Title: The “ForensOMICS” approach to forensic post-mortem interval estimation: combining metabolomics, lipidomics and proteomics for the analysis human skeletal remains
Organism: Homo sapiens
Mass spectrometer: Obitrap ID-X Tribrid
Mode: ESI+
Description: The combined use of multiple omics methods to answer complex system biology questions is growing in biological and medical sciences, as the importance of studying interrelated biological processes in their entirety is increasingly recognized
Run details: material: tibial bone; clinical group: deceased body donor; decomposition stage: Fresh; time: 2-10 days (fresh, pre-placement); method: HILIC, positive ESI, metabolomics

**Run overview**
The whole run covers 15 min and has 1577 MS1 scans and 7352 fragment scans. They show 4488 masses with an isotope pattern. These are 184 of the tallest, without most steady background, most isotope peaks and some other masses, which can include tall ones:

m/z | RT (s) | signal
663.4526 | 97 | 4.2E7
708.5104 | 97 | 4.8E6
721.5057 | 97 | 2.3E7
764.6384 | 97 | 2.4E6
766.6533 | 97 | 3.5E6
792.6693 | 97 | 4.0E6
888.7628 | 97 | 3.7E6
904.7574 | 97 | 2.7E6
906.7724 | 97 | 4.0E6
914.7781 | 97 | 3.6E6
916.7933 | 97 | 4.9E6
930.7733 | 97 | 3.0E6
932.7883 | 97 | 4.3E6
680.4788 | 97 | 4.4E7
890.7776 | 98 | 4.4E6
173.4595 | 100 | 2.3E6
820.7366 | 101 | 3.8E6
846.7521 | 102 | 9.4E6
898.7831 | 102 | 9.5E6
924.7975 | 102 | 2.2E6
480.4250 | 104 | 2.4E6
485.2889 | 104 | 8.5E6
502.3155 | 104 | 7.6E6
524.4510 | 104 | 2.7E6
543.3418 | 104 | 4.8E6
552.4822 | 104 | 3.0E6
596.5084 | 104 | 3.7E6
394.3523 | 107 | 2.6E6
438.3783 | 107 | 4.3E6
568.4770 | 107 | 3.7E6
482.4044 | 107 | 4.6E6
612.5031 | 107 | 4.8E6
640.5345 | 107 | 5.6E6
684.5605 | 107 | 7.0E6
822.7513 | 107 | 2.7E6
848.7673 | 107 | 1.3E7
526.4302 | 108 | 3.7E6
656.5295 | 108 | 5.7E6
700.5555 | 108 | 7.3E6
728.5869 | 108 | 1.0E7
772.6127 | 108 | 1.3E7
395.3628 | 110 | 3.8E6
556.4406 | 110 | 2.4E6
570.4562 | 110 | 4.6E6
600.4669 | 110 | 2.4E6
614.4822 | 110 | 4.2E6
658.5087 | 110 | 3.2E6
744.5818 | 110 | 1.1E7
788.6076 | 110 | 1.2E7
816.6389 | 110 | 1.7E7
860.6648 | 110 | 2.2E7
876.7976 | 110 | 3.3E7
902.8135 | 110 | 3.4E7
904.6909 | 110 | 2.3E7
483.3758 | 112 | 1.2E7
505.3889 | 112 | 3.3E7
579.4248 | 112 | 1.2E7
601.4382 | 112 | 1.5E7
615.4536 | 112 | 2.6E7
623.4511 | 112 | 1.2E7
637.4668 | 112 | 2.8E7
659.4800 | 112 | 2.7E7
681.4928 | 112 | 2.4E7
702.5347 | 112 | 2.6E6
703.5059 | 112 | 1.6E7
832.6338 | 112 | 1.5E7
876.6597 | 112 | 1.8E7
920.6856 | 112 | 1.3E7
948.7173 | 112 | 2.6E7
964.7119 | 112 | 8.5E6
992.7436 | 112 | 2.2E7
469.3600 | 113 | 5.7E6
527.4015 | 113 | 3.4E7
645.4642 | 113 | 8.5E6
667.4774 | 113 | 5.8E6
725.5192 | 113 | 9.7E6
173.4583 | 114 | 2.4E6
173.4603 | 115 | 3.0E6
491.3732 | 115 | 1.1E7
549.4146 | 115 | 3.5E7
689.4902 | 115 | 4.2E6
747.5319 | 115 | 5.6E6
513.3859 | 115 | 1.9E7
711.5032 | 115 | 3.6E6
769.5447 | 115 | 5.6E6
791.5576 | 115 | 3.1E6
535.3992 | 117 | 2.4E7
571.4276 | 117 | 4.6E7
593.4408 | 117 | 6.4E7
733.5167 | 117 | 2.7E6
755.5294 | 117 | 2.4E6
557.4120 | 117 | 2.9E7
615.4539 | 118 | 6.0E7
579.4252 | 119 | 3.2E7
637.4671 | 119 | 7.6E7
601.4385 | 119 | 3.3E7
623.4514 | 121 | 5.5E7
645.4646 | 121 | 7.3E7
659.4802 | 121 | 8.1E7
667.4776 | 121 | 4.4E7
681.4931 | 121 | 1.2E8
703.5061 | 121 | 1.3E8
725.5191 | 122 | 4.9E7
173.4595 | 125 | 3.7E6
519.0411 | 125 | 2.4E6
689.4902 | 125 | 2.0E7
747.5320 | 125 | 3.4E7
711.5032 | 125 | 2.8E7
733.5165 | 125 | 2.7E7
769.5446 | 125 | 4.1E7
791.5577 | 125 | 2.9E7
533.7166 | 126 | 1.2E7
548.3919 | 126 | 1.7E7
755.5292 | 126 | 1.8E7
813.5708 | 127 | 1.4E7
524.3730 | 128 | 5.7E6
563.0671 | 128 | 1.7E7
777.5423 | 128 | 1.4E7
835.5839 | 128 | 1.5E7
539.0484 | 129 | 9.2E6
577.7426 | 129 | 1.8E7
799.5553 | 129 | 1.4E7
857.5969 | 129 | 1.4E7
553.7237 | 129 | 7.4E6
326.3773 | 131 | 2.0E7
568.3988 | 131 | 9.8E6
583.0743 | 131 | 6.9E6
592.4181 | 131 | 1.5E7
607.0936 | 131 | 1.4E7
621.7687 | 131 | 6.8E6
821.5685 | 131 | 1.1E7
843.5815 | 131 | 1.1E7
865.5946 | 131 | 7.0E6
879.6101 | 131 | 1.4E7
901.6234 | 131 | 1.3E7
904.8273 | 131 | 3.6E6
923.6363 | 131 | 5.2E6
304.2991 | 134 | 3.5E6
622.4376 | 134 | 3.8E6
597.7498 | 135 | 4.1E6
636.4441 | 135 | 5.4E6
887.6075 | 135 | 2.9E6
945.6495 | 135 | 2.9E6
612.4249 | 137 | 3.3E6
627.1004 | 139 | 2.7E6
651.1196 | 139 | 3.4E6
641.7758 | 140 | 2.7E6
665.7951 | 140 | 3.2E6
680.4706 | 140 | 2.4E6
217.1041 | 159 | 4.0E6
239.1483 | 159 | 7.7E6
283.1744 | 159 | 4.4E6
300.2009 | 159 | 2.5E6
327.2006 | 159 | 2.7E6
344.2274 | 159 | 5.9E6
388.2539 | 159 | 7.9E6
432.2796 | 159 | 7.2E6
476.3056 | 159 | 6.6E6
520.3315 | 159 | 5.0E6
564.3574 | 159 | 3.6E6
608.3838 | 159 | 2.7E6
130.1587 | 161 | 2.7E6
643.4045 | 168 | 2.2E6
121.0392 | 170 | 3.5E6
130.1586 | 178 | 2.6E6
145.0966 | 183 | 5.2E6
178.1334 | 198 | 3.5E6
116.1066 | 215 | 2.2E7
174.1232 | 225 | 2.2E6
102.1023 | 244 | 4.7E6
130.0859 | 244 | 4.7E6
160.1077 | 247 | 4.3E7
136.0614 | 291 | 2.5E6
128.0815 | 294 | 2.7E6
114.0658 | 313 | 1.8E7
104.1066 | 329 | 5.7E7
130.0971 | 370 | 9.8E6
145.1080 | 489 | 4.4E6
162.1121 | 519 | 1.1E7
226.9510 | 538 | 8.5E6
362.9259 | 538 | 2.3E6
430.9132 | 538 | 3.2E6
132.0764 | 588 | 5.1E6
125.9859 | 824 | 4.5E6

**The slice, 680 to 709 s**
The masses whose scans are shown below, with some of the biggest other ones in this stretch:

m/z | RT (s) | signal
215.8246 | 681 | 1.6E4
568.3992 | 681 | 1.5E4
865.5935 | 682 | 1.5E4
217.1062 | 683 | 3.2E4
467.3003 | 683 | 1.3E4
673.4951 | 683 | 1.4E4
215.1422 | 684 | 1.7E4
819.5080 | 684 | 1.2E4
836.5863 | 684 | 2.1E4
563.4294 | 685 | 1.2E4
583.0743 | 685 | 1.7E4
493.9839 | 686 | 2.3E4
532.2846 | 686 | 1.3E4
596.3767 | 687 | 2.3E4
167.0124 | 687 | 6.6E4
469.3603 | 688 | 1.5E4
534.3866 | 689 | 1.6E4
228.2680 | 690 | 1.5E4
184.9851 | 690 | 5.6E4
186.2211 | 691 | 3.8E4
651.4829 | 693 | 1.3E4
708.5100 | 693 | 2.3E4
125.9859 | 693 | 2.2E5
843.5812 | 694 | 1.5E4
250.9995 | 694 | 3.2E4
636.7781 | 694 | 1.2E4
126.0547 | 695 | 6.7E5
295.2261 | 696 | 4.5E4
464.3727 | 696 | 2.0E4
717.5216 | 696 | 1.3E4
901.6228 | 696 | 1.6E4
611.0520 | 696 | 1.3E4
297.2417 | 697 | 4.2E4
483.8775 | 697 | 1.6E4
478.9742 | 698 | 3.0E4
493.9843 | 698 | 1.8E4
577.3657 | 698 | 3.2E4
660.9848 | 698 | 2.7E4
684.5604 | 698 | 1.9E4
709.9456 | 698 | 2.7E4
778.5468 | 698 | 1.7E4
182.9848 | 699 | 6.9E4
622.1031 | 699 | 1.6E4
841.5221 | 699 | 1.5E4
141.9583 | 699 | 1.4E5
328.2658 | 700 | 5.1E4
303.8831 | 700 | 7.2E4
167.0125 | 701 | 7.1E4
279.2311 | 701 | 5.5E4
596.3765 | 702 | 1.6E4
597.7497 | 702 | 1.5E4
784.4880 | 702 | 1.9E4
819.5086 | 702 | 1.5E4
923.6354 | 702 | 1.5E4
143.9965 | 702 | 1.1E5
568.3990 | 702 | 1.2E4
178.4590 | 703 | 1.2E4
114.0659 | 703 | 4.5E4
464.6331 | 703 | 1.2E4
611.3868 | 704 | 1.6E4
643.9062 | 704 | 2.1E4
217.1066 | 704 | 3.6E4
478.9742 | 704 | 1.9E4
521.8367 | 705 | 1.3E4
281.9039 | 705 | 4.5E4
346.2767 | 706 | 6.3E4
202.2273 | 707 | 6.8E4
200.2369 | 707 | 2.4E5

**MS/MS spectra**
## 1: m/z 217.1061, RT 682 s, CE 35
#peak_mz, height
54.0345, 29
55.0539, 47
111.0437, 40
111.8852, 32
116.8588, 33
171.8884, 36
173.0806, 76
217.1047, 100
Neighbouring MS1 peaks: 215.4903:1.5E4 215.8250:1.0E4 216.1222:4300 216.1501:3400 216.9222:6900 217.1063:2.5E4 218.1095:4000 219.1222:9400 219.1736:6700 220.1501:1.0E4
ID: The ion is C10H17O5+. Possibly formed in the source.
Fragment ions:
- 55.0539 = C4H7+ (C6H10O5 lost)
- 111.0437 = C6H7O2+ (C4H10O3 lost)
- 173.0806 = C8H13O4+ (C2H4O lost)
- 217.1047 = precursor

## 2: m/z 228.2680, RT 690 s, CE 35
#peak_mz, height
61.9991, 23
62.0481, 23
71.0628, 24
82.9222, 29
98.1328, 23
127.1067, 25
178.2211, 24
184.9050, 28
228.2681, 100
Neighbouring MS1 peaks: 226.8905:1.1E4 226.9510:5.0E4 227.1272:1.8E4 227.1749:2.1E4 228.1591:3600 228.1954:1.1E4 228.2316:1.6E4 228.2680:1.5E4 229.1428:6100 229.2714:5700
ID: Best ion formula, uncertain: C15H34N+. The spectrum may be mixed.

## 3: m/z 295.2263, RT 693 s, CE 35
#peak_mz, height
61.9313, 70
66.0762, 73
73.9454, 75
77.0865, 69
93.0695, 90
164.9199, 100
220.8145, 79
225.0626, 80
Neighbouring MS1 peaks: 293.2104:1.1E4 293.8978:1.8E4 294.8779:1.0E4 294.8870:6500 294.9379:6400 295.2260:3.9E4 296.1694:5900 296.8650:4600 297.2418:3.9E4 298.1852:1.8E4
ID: Best ion formula, uncertain: C18H31O3+. A better scan would help confirm this. Some main peaks are unassigned, so the spectrum may be mixed.

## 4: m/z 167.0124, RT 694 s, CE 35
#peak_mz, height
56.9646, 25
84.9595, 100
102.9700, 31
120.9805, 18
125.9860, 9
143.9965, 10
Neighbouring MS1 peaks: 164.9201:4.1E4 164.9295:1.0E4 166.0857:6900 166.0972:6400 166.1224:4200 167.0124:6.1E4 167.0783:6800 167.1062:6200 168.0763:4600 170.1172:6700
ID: Likely calcium adduct ion: CaC5H7N2O2+.

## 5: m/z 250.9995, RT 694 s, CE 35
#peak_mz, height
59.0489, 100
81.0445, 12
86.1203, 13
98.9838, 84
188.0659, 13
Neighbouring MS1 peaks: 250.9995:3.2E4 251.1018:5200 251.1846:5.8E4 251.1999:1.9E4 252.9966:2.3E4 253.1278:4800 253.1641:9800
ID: Tentatively Bis-(1-chloro-2-propyl) phosphate, CC(CCl)OP(=O)(O)OC(C)CCl (C6H13Cl2O4P, [M+H]+). The spectrum may be mixed.
Structure candidates for C6H13Cl2O4P [M+H]+, most likely first:
- 0.69 Bis-(1-chloro-2-propyl) phosphate, CC(CCl)OP(=O)(O)OC(C)CCl
- 0.31 other
Fragment ions:
- 59.0489 = C3H7O+ (C3H7Cl2O3P lost)

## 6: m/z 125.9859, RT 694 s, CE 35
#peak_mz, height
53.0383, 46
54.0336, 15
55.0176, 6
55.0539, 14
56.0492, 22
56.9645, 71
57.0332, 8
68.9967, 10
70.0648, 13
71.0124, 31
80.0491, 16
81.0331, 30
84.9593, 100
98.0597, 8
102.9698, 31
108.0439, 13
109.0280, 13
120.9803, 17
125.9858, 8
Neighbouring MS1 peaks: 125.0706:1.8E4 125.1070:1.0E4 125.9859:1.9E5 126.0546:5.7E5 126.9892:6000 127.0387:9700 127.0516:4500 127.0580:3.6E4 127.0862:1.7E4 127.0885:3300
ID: Unknown. The spectrum may be mixed.

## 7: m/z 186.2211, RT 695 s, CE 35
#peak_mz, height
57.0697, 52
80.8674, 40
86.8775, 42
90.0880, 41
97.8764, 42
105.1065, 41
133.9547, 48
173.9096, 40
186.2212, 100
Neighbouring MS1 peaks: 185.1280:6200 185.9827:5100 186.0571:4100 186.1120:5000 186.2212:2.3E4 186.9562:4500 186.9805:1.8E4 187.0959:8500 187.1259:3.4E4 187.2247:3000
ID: Best ion formula, uncertain: C12H28N+. Some main peaks are unassigned, so the spectrum may be mixed.

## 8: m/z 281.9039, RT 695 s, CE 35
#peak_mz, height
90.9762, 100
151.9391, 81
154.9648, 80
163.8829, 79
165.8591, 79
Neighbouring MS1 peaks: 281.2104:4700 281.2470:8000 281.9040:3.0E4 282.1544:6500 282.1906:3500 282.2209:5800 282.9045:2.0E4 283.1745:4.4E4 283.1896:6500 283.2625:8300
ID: Likely inorganic or metal-containing ion.

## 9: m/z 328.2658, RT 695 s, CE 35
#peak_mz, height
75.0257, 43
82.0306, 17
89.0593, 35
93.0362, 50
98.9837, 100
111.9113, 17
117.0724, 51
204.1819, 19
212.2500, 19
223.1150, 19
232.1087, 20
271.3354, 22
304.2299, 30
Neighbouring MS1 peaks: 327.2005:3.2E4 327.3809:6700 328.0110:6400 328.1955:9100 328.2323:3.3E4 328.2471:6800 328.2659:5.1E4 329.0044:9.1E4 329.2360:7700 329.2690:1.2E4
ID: Best ion formula, uncertain: C19H38NOS+. Another ion of the same compound would help confirm this. Some main peaks are unassigned, so the spectrum may be mixed. The spectrum may be mixed.

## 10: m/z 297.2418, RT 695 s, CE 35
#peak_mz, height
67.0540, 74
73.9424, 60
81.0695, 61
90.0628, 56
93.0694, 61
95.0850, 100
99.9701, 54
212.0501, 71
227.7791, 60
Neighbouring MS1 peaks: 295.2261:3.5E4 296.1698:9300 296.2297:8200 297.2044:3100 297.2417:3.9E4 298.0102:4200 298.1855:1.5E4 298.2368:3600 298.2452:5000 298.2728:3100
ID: Best ion formula, uncertain: C18H33O3+. Some main peaks are unassigned, so the spectrum may be mixed.

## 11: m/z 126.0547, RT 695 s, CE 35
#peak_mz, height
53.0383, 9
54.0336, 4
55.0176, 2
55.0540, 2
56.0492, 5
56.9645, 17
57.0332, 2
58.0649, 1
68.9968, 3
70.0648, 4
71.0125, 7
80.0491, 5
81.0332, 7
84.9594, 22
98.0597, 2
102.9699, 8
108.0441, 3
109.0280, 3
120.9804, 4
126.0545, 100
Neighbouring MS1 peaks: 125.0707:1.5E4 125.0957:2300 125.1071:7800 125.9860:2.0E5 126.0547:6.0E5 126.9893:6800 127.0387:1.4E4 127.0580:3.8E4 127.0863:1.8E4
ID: Likely formula C6H7NO2 ([M+H]+, ion C6H8NO2+).

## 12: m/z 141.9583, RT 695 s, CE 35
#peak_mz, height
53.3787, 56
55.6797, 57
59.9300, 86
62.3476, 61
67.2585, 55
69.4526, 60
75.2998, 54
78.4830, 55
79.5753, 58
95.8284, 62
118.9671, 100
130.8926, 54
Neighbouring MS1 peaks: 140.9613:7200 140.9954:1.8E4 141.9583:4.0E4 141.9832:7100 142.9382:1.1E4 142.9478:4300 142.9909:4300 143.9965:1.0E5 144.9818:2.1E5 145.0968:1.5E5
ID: Likely inorganic or metal-containing ion. A better scan would help confirm this.

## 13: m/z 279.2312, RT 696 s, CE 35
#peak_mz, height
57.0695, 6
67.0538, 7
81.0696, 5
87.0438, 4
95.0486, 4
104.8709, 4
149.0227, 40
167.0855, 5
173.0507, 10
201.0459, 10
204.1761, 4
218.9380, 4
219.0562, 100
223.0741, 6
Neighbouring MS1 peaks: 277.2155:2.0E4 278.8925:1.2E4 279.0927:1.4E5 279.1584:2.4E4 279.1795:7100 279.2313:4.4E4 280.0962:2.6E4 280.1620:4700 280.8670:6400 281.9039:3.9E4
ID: The ion is C18H31O2+. Another ion of the same compound would help confirm this. The spectrum may be mixed.

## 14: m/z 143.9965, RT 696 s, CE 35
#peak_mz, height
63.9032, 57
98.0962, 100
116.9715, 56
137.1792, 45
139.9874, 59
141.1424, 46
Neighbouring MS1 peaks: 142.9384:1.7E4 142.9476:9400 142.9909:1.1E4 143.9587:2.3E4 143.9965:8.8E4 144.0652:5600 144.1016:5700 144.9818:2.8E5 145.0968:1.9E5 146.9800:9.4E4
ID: Likely inorganic or metal-containing ion. A better scan would help confirm this.

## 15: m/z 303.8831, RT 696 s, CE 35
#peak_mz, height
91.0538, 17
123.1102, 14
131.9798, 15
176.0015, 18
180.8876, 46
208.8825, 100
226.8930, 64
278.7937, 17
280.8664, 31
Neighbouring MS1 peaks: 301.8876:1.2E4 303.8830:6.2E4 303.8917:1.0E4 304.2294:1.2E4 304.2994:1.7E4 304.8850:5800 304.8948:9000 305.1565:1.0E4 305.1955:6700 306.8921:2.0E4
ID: Likely inorganic or metal-containing ion.

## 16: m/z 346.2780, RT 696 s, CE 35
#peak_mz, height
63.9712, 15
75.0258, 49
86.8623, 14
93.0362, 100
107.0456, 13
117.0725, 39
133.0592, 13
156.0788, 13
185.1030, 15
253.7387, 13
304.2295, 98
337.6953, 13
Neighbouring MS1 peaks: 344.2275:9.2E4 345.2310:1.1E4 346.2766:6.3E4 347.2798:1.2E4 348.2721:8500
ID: Best ion formula, uncertain: C19H40NO2S+. A better scan would help confirm this.
Fragment ions:
- 75.0258 = C3H7S+
- 93.0362 = C3H9OS+
- 117.0725 = C6H13S+
- 304.2295 = C16H34NO2S+ (C3H6 lost)

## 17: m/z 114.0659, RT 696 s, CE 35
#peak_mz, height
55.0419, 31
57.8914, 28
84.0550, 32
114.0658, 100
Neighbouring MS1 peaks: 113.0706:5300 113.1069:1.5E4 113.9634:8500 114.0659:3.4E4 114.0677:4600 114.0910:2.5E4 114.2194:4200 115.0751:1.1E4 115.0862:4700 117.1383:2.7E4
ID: Likely formula C4H7N3O ([M+H]+, ion C4H8N3O+). The spectrum may be mixed.
Structure candidates for C4H7N3O [M+H]+, most likely first:
- 0.06 (4-methyltriazol-1-yl)methanol, Cc1cn(CO)nn1
- 0.04 (5-aminopyrazol-1-yl)methanol, Nc1ccnn1CO
- 0.04 4-methyl-1,5-dihydro-1,2,4-triazole-5-carbaldehyde, CN1C=NNC1C=O
- 0.86 other
Fragment ions:
- 84.0550 = C3H6N3+ (CH2O lost)
- 114.0658 = precursor

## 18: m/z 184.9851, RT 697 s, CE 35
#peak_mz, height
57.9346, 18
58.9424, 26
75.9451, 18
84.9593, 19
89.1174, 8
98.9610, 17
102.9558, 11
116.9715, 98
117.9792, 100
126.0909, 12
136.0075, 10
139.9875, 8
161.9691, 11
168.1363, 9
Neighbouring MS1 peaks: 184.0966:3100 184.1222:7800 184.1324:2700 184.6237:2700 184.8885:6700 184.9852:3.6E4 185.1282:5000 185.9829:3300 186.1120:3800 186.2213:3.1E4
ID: Likely inorganic or metal-containing ion.

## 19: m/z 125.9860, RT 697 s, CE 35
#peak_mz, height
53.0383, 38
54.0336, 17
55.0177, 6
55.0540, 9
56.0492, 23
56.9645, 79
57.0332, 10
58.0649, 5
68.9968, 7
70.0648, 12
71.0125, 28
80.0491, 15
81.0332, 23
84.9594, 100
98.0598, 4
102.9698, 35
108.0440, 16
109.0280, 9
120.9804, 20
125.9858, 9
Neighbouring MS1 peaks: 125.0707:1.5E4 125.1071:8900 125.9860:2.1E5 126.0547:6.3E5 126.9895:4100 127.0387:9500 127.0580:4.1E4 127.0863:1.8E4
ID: No confident match or formula. The spectrum may be mixed.

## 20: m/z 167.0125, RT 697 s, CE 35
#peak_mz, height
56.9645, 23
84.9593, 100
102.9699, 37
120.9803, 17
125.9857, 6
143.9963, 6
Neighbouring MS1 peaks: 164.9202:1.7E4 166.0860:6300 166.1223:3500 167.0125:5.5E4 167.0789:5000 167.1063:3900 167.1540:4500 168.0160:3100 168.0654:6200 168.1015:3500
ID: Likely calcium adduct ion: CaC5H7N2O2+.

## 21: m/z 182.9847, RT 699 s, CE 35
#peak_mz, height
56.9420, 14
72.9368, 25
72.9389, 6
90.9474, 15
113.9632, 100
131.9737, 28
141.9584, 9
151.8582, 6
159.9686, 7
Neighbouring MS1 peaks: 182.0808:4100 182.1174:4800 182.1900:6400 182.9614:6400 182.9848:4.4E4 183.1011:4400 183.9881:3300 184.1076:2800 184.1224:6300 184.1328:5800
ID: Likely inorganic or metal-containing ion.

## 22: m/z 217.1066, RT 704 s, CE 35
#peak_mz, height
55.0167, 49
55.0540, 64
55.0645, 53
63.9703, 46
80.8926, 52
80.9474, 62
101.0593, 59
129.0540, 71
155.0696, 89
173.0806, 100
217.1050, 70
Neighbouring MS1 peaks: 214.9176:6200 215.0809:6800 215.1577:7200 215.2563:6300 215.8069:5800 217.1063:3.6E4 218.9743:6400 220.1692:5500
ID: Tentatively Lactone G (AA-DEG), O=C1CCCCC(=O)OCCOCCO1 (C10H16O5, [M+H]+).
Structure candidates for C10H16O5 [M+H]+, most likely first:
- 0.66 Lactone G (AA-DEG), O=C1CCCCC(=O)OCCOCCO1
- 0.34 other
Fragment ions:
- 55.0167 = C3H3O+ (C7H14O4 lost)
- 55.0540 = C4H7+ (C6H10O5 lost)
- 101.0593 = C5H9O2+ (C5H8O3 lost)
- 129.0540 = C6H9O3+ (C4H8O2 lost)
- 155.0696 = C8H11O3+ (C2H6O2 lost)
- 173.0806 = C8H13O4+ (C2H4O lost)
- 217.1050 = precursor

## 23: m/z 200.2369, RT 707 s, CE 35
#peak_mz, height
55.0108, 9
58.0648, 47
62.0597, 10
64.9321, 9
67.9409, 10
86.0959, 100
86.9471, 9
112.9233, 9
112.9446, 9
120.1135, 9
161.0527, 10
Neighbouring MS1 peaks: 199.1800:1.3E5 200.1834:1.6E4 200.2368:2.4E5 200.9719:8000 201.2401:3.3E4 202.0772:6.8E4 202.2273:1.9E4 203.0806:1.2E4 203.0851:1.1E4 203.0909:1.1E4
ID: The ion is C13H30N+. Class: Organonitrogen compounds.
Structure candidates, most likely first:
- 0.11 1-Aminotridecane, CCCCCCCCCCCCCN as [M+H]+
- 0.05 Tributylmethylammonium, CCCC[N+](C)(CCCC)CCCC as [M]+
- 0.04 11-methyldodecan-1-amine, CC(C)CCCCCCCCCCN as [M+H]+
- 0.80 other
Fragment ions:
- 58.0648 = C3H8N+ (C10H22 lost)
- 86.0959 = C5H12N+ (C8H18 lost)

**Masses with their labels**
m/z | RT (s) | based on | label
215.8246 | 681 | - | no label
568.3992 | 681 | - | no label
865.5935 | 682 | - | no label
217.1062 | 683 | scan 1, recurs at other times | probably C10H17O5+ (perhaps background, or a peak's tail)
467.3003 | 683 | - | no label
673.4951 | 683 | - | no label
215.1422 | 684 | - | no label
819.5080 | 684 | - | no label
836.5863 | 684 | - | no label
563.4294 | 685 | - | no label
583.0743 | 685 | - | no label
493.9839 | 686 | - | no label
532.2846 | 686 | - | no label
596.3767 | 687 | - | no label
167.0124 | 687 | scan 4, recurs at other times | probably a calcium adduct ion (perhaps background, or a peak's tail)
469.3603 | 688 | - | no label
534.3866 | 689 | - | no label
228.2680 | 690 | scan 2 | tentatively C15H34N+ (the spectrum may be mixed)
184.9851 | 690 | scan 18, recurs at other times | probably an inorganic or metal-containing ion (perhaps background, or a peak's tail)
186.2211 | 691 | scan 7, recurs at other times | tentatively C12H28N+ (the spectrum may be mixed) (perhaps background, or a peak's tail)
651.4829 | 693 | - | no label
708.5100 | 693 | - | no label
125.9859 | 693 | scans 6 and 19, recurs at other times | no label (perhaps background, or a peak's tail)
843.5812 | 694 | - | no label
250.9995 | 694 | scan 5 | tentatively Bis-(1-chloro-2-propyl) phosphate, C6H13Cl2O4P [M+H]+ (the spectrum may be mixed), usually a lab contaminant
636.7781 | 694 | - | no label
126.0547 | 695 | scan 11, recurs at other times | probably C6H7NO2 [M+H]+ (perhaps background, or a peak's tail)
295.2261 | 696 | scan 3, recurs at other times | tentatively C18H31O3+ (the spectrum may be mixed) (perhaps background, or a peak's tail)
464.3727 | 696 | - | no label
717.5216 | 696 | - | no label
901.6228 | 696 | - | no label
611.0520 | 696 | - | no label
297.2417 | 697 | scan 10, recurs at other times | tentatively C18H33O3+ (the spectrum may be mixed) (perhaps background, or a peak's tail)
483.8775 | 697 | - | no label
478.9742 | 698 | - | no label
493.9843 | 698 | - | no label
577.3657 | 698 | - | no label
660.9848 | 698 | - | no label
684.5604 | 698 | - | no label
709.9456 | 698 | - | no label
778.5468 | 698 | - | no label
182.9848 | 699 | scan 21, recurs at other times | probably an inorganic or metal-containing ion (perhaps background, or a peak's tail)
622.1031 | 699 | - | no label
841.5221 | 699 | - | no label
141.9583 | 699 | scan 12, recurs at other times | probably an inorganic or metal-containing ion (perhaps background, or a peak's tail)
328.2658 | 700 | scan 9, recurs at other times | tentatively C19H38NOS+ (the spectrum may be mixed) (perhaps background, or a peak's tail)
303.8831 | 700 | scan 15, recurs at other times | probably an inorganic or metal-containing ion (perhaps background, or a peak's tail)
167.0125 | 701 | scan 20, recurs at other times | probably a calcium adduct ion (perhaps background, or a peak's tail)
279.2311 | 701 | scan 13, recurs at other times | probably C18H31O2+ (the spectrum may be mixed) (perhaps background, or a peak's tail)
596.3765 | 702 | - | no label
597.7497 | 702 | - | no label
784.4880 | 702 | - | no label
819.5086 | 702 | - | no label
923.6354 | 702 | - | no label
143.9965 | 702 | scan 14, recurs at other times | probably an inorganic or metal-containing ion (perhaps background, or a peak's tail)
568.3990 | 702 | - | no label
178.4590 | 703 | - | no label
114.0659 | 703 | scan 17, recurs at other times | probably C4H7N3O [M+H]+ (the spectrum may be mixed) (perhaps background, or a peak's tail)
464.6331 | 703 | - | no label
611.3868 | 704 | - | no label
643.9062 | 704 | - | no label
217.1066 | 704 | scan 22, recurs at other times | tentatively Lactone G (AA-DEG), C10H16O5 [M+H]+, usually a lab contaminant (perhaps background, or a peak's tail)
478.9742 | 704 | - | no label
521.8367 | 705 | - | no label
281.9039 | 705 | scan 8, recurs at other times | probably an inorganic or metal-containing ion (perhaps background, or a peak's tail)
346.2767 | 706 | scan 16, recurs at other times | tentatively C19H40NO2S+ (perhaps background, or a peak's tail)
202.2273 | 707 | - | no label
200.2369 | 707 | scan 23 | C13H30N+